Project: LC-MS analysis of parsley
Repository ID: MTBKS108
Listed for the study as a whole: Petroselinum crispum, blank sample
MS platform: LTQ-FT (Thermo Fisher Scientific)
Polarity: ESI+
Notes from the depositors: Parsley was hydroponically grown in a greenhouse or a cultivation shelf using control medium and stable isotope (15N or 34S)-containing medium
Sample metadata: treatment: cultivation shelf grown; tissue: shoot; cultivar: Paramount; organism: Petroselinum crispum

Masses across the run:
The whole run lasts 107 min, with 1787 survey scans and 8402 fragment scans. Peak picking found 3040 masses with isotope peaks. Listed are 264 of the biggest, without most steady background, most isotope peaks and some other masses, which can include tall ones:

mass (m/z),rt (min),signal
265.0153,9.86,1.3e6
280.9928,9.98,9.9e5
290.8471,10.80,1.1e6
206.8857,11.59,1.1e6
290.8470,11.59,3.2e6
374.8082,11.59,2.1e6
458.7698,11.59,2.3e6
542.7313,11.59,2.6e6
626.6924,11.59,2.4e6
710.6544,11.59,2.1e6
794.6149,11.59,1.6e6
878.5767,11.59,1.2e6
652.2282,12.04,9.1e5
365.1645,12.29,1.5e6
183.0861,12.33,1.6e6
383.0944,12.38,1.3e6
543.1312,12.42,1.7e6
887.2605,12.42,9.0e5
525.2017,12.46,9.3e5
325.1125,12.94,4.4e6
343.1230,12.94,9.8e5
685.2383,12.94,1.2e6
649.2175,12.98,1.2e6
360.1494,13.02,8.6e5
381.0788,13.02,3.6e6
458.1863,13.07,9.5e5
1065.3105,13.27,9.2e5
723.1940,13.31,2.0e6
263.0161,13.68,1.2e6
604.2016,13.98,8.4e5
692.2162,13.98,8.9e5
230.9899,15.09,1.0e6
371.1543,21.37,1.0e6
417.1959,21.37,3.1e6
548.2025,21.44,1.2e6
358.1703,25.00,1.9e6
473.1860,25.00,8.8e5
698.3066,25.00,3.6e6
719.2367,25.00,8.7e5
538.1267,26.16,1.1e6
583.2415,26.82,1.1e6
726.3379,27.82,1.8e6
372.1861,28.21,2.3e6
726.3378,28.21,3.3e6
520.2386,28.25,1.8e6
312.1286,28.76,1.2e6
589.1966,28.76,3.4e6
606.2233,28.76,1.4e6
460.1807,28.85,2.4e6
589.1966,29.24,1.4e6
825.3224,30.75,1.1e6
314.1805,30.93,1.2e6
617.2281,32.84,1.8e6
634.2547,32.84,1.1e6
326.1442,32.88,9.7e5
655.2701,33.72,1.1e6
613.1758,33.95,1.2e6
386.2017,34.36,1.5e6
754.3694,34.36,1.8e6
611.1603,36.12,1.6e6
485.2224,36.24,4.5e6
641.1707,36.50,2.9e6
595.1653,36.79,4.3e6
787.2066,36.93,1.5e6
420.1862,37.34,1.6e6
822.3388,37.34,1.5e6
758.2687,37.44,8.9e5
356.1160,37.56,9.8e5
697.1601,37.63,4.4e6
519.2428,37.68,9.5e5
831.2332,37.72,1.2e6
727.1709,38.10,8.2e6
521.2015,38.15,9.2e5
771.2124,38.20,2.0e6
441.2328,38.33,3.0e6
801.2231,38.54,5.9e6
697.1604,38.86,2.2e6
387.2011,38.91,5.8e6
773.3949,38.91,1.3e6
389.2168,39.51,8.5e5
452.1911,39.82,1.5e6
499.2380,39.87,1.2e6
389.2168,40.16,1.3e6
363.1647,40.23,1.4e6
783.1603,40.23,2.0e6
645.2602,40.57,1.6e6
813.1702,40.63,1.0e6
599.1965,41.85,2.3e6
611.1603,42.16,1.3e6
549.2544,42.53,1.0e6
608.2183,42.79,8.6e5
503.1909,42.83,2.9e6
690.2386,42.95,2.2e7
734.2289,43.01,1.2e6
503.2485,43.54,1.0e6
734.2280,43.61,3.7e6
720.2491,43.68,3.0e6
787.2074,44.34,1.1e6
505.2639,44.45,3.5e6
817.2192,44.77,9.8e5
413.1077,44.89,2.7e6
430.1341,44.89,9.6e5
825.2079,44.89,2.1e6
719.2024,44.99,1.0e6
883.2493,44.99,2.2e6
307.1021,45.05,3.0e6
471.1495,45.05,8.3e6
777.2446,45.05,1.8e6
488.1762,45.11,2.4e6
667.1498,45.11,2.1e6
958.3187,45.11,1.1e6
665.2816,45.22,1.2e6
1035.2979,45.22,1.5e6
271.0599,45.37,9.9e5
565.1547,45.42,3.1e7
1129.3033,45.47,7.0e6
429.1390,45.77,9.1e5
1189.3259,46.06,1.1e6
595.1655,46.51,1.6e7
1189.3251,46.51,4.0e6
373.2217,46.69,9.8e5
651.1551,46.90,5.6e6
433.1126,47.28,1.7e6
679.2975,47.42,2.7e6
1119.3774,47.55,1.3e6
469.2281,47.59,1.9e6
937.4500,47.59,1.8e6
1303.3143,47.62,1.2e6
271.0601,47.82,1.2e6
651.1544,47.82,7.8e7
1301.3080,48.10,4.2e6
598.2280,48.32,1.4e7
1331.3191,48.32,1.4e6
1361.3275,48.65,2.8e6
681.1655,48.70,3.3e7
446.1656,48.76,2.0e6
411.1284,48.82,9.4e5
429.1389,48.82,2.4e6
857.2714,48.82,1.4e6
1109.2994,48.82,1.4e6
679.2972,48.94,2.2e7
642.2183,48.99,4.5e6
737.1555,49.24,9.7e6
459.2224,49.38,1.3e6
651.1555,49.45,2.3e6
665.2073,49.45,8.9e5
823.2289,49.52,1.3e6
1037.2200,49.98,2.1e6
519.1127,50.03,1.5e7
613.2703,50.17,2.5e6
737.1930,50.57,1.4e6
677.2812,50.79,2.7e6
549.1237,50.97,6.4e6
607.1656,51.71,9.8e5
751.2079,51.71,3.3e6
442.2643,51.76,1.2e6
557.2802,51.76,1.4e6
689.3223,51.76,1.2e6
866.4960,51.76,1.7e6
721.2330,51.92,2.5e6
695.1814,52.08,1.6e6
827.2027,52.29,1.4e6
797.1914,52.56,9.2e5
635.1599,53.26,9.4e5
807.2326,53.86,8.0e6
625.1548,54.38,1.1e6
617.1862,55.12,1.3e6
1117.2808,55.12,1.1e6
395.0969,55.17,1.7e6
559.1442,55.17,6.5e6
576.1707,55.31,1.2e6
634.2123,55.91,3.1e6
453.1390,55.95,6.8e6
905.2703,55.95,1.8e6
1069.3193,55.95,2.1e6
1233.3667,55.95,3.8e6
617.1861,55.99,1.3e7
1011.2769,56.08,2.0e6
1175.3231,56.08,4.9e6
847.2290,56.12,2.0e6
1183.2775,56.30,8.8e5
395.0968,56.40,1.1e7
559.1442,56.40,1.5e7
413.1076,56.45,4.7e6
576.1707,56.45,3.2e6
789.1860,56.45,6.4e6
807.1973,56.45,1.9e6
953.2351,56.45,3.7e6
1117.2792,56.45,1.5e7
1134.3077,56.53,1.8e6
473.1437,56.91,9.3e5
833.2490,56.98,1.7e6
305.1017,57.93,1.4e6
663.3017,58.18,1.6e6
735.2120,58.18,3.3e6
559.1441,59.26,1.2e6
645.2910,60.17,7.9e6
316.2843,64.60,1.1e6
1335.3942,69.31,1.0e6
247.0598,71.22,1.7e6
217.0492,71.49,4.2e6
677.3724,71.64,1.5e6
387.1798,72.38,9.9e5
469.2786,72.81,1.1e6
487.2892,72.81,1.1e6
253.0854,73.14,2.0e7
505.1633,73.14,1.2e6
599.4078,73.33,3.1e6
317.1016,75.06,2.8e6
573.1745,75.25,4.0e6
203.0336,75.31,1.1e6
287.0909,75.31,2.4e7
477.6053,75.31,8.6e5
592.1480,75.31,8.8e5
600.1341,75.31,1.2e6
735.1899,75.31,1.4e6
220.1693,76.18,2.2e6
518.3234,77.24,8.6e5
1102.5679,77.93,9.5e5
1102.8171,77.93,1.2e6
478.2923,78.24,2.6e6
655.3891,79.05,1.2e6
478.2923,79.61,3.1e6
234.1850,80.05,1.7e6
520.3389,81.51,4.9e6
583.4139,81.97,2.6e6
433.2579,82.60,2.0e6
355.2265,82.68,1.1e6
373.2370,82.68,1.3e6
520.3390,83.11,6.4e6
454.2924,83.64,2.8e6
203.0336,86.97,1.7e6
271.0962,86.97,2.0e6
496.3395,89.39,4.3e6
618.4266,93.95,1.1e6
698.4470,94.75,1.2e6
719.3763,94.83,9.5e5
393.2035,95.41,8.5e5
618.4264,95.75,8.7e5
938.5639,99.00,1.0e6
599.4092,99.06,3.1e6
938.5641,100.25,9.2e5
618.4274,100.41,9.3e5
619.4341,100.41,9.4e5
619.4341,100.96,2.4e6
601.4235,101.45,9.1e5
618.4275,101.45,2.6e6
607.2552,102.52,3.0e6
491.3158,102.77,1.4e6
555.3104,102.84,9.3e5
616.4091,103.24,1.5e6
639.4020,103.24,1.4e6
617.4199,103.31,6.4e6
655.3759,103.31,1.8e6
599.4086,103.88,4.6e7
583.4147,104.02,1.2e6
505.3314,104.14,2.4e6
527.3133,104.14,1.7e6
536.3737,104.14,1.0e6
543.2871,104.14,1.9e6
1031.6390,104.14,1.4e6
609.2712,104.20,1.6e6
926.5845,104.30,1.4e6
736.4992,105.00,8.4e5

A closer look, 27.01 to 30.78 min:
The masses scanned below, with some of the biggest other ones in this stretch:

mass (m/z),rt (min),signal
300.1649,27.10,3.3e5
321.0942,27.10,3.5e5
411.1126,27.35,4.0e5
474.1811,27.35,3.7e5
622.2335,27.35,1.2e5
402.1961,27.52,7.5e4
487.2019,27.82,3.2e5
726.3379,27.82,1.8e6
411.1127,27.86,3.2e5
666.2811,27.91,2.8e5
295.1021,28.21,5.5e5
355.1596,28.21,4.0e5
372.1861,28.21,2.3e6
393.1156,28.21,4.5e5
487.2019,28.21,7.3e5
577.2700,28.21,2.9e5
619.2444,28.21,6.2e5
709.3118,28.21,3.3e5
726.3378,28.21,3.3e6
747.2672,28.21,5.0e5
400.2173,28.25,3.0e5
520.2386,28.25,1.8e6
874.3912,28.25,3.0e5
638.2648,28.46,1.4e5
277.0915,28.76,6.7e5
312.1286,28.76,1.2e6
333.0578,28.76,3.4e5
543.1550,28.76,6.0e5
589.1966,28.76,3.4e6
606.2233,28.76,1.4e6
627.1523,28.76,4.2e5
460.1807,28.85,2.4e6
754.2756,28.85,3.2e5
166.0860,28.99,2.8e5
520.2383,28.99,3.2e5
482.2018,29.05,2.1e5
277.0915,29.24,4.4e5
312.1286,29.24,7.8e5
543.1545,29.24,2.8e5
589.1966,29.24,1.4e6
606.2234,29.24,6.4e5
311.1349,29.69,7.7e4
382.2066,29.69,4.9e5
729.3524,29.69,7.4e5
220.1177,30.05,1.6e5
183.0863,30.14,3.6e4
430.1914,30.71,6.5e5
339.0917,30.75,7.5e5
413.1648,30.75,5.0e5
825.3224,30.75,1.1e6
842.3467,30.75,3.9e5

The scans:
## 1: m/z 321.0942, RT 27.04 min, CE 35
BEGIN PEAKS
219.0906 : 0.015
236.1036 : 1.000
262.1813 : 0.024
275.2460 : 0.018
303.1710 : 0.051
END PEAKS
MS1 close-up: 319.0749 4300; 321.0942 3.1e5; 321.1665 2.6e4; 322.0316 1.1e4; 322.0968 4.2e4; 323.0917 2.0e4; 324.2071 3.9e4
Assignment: Tentative formulas, best first: C14H18NaO7+ 0.17.

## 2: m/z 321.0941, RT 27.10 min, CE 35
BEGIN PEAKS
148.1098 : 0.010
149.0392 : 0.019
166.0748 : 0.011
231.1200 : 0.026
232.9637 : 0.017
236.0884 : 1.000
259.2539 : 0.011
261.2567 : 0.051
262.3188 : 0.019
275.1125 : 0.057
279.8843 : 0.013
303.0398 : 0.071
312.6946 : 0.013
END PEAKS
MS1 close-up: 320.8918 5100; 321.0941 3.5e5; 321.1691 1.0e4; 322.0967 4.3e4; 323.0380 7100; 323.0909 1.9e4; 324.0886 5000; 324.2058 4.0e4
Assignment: Tentative formulas, best first: C14H18NaO7+ 0.14.

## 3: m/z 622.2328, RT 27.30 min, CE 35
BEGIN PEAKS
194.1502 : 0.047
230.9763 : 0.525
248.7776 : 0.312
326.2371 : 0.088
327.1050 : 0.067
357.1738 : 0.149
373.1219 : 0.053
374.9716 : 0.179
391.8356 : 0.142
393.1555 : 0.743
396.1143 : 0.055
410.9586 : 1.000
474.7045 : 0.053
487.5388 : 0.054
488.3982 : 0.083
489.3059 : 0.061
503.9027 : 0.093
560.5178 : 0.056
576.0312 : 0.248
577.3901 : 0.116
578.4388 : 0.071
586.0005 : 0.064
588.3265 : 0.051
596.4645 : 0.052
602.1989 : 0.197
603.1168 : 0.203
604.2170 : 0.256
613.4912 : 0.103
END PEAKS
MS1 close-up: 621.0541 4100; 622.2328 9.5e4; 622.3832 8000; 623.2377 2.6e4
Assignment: Ion formula probably C26H40NO16+. Much of the strong signal is not assigned to this ion.

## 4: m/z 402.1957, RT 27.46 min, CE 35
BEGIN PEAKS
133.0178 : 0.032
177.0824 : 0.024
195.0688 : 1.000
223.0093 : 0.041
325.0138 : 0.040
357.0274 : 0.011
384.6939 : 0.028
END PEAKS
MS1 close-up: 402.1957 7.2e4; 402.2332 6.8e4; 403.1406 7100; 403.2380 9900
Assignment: No annotation.

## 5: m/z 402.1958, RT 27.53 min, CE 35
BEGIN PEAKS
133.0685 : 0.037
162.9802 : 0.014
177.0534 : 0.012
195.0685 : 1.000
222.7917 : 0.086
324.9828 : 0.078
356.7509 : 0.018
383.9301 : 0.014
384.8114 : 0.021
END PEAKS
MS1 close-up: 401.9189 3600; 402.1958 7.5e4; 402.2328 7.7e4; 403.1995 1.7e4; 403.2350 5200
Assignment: No annotation. The spectrum may be mixed.

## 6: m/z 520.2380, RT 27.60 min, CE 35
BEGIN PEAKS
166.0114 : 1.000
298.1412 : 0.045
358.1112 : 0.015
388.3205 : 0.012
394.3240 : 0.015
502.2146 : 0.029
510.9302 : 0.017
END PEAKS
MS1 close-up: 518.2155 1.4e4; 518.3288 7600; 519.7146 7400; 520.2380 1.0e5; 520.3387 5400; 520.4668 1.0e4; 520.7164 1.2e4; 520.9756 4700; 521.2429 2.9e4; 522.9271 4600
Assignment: Tentative formulas, best first: C23H38NO12+ 0.69.

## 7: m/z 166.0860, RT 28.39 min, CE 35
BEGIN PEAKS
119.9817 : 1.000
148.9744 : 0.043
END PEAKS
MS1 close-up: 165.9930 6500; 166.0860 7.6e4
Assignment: Ion formula probably C9H12NO2+. A better scan would help confirm this. Much of the strong signal is not assigned to this ion.

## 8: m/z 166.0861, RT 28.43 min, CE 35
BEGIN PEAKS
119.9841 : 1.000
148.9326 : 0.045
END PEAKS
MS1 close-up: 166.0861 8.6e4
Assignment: Ion formula probably C9H12NO2+. A better scan would help confirm this. Much of the strong signal is not assigned to this ion.

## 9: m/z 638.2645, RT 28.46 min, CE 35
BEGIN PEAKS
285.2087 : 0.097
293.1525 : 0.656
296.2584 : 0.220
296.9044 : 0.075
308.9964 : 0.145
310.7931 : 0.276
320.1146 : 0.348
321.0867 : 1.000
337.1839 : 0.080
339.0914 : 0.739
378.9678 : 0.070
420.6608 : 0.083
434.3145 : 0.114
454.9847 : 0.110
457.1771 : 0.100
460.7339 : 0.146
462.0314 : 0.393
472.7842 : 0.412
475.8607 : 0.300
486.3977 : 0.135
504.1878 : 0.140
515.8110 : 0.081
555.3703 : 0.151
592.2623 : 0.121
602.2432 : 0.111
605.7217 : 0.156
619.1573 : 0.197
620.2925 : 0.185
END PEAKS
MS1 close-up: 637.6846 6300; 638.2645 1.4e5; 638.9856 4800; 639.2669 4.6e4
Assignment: Ion formula probably C27H44NO16+.

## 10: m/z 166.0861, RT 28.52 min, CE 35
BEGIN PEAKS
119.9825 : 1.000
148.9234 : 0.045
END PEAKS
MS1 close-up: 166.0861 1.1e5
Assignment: Ion formula C9H12NO2+; adduct and structure open. A better scan would help confirm this. Much of the strong signal is not assigned to this ion.

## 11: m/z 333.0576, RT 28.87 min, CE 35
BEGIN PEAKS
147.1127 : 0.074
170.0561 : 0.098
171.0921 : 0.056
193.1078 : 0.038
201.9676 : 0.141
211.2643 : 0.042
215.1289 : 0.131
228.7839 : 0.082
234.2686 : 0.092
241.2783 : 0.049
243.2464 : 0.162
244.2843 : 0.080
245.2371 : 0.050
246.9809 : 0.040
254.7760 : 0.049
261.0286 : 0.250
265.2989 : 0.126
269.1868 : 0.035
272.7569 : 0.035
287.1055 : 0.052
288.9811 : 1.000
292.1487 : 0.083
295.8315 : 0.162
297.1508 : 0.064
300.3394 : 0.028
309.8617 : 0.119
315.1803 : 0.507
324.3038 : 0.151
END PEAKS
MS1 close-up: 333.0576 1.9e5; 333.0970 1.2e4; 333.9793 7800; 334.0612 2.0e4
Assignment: No confident match or formula.

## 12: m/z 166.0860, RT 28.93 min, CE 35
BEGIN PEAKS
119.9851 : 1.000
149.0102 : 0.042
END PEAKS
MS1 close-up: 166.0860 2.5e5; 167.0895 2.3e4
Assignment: Ion formula C9H12NO2+; adduct and structure open. A better scan would help confirm this. Much of the strong signal is not assigned to this ion.

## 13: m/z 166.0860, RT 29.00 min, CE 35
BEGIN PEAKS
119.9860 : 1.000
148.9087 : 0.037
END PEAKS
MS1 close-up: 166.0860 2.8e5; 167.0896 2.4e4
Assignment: Ion formula probably C9H12NO2+. A better scan would help confirm this. Much of the strong signal is not assigned to this ion.

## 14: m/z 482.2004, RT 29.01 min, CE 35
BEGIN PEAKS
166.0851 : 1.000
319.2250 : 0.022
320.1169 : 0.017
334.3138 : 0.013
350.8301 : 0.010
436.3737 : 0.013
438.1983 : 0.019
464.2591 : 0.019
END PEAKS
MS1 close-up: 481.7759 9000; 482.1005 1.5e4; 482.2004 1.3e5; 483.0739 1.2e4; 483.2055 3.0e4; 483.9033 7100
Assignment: Unassigned.

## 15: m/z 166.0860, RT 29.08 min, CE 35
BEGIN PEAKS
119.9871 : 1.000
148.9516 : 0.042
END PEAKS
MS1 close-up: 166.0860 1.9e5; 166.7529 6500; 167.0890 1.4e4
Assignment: Ion formula probably C9H12NO2+. A better scan would help confirm this. Much of the strong signal is not assigned to this ion.

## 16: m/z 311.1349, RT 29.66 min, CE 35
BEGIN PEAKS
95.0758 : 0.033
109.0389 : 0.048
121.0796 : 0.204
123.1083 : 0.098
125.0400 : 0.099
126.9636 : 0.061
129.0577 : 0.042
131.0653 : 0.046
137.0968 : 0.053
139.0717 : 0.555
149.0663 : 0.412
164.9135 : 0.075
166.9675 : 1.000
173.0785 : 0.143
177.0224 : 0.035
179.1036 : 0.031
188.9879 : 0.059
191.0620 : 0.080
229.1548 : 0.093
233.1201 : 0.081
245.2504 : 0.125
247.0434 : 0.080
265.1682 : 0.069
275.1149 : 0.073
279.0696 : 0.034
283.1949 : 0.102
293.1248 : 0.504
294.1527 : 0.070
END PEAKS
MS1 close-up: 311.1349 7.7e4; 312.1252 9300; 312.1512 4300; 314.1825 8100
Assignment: Neutral losses: H2O to 293.1248.

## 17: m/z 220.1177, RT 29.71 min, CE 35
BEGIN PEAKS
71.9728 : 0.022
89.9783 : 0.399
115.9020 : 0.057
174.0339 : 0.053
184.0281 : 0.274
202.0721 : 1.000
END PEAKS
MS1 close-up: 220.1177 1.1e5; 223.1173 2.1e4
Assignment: Ion formula probably C9H18NO5+. Much of the strong signal is not assigned to this ion.

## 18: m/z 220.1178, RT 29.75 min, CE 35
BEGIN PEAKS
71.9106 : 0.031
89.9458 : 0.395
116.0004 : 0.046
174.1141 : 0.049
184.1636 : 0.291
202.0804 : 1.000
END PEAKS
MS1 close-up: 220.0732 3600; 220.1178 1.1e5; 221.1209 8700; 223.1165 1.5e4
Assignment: Ion formula probably C9H18NO5+. A better scan would help confirm this. Much of the strong signal is not assigned to this ion.

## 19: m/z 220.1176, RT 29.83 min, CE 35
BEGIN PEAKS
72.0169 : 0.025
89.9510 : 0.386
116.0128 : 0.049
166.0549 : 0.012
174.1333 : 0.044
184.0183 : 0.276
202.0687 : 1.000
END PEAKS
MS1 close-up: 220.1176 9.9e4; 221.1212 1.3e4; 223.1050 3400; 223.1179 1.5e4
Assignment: Ion formula probably C9H18NO5+. A better scan would help confirm this. Much of the strong signal is not assigned to this ion.

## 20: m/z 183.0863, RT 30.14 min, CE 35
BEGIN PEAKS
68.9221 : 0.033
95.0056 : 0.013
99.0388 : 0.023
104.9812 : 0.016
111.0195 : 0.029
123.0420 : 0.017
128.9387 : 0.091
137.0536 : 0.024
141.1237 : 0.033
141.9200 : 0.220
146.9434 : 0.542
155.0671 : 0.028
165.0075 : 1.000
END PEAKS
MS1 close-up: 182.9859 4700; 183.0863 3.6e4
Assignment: Ion formula probably C6H15O6+. Much of the strong signal is not assigned to this ion.

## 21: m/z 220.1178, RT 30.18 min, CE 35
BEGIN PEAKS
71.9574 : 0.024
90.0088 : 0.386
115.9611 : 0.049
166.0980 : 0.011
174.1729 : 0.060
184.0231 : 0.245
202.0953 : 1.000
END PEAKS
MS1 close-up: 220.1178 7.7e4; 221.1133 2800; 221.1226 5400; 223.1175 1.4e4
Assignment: Ion formula probably C9H18NO5+. A better scan would help confirm this. Much of the strong signal is not assigned to this ion.

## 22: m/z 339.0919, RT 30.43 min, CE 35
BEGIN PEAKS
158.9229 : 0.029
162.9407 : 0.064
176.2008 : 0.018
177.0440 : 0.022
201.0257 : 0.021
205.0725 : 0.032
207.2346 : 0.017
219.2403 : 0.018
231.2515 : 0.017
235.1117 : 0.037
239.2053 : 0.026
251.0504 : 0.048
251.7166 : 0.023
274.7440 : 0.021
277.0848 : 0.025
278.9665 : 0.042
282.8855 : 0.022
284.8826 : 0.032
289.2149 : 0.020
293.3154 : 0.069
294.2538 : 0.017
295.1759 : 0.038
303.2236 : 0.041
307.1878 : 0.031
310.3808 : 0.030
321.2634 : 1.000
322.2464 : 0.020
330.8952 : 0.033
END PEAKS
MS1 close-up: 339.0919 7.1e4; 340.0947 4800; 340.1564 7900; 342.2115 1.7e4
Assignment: Ion formula probably C12H19O11+. Much of the strong signal is not assigned to this ion.

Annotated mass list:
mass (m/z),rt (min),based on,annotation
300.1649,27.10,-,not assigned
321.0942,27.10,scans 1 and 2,not assigned
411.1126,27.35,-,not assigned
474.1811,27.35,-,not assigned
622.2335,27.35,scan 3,tentatively C26H40NO16+ (the spectrum may be mixed)
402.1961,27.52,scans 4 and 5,not assigned
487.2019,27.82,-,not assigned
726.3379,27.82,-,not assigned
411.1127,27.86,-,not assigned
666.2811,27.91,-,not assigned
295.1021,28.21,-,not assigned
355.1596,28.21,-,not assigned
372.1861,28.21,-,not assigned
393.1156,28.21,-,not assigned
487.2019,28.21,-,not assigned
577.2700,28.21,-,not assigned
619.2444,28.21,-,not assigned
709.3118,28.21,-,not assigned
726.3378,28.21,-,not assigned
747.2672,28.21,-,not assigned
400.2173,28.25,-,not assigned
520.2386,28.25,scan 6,not assigned
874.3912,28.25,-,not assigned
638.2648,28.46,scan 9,tentatively C27H44NO16+
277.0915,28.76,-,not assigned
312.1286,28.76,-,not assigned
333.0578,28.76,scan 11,not assigned
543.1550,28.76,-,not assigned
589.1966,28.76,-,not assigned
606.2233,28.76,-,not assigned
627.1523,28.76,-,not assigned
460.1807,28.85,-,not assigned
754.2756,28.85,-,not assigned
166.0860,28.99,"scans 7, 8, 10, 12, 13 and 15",tentatively C9H12NO2+ (the spectrum may be mixed)
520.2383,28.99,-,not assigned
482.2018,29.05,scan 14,not assigned
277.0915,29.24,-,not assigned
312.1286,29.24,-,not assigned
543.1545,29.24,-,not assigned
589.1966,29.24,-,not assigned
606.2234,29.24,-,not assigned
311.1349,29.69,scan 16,not assigned
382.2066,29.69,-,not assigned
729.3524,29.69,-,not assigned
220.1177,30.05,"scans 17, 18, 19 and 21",tentatively C9H18NO5+ (the spectrum may be mixed)
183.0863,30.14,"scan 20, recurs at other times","tentatively C6H15O6+ (the spectrum may be mixed) (perhaps background, or a peak's tail)"
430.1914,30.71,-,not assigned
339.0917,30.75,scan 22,tentatively C12H19O11+ (the spectrum may be mixed)
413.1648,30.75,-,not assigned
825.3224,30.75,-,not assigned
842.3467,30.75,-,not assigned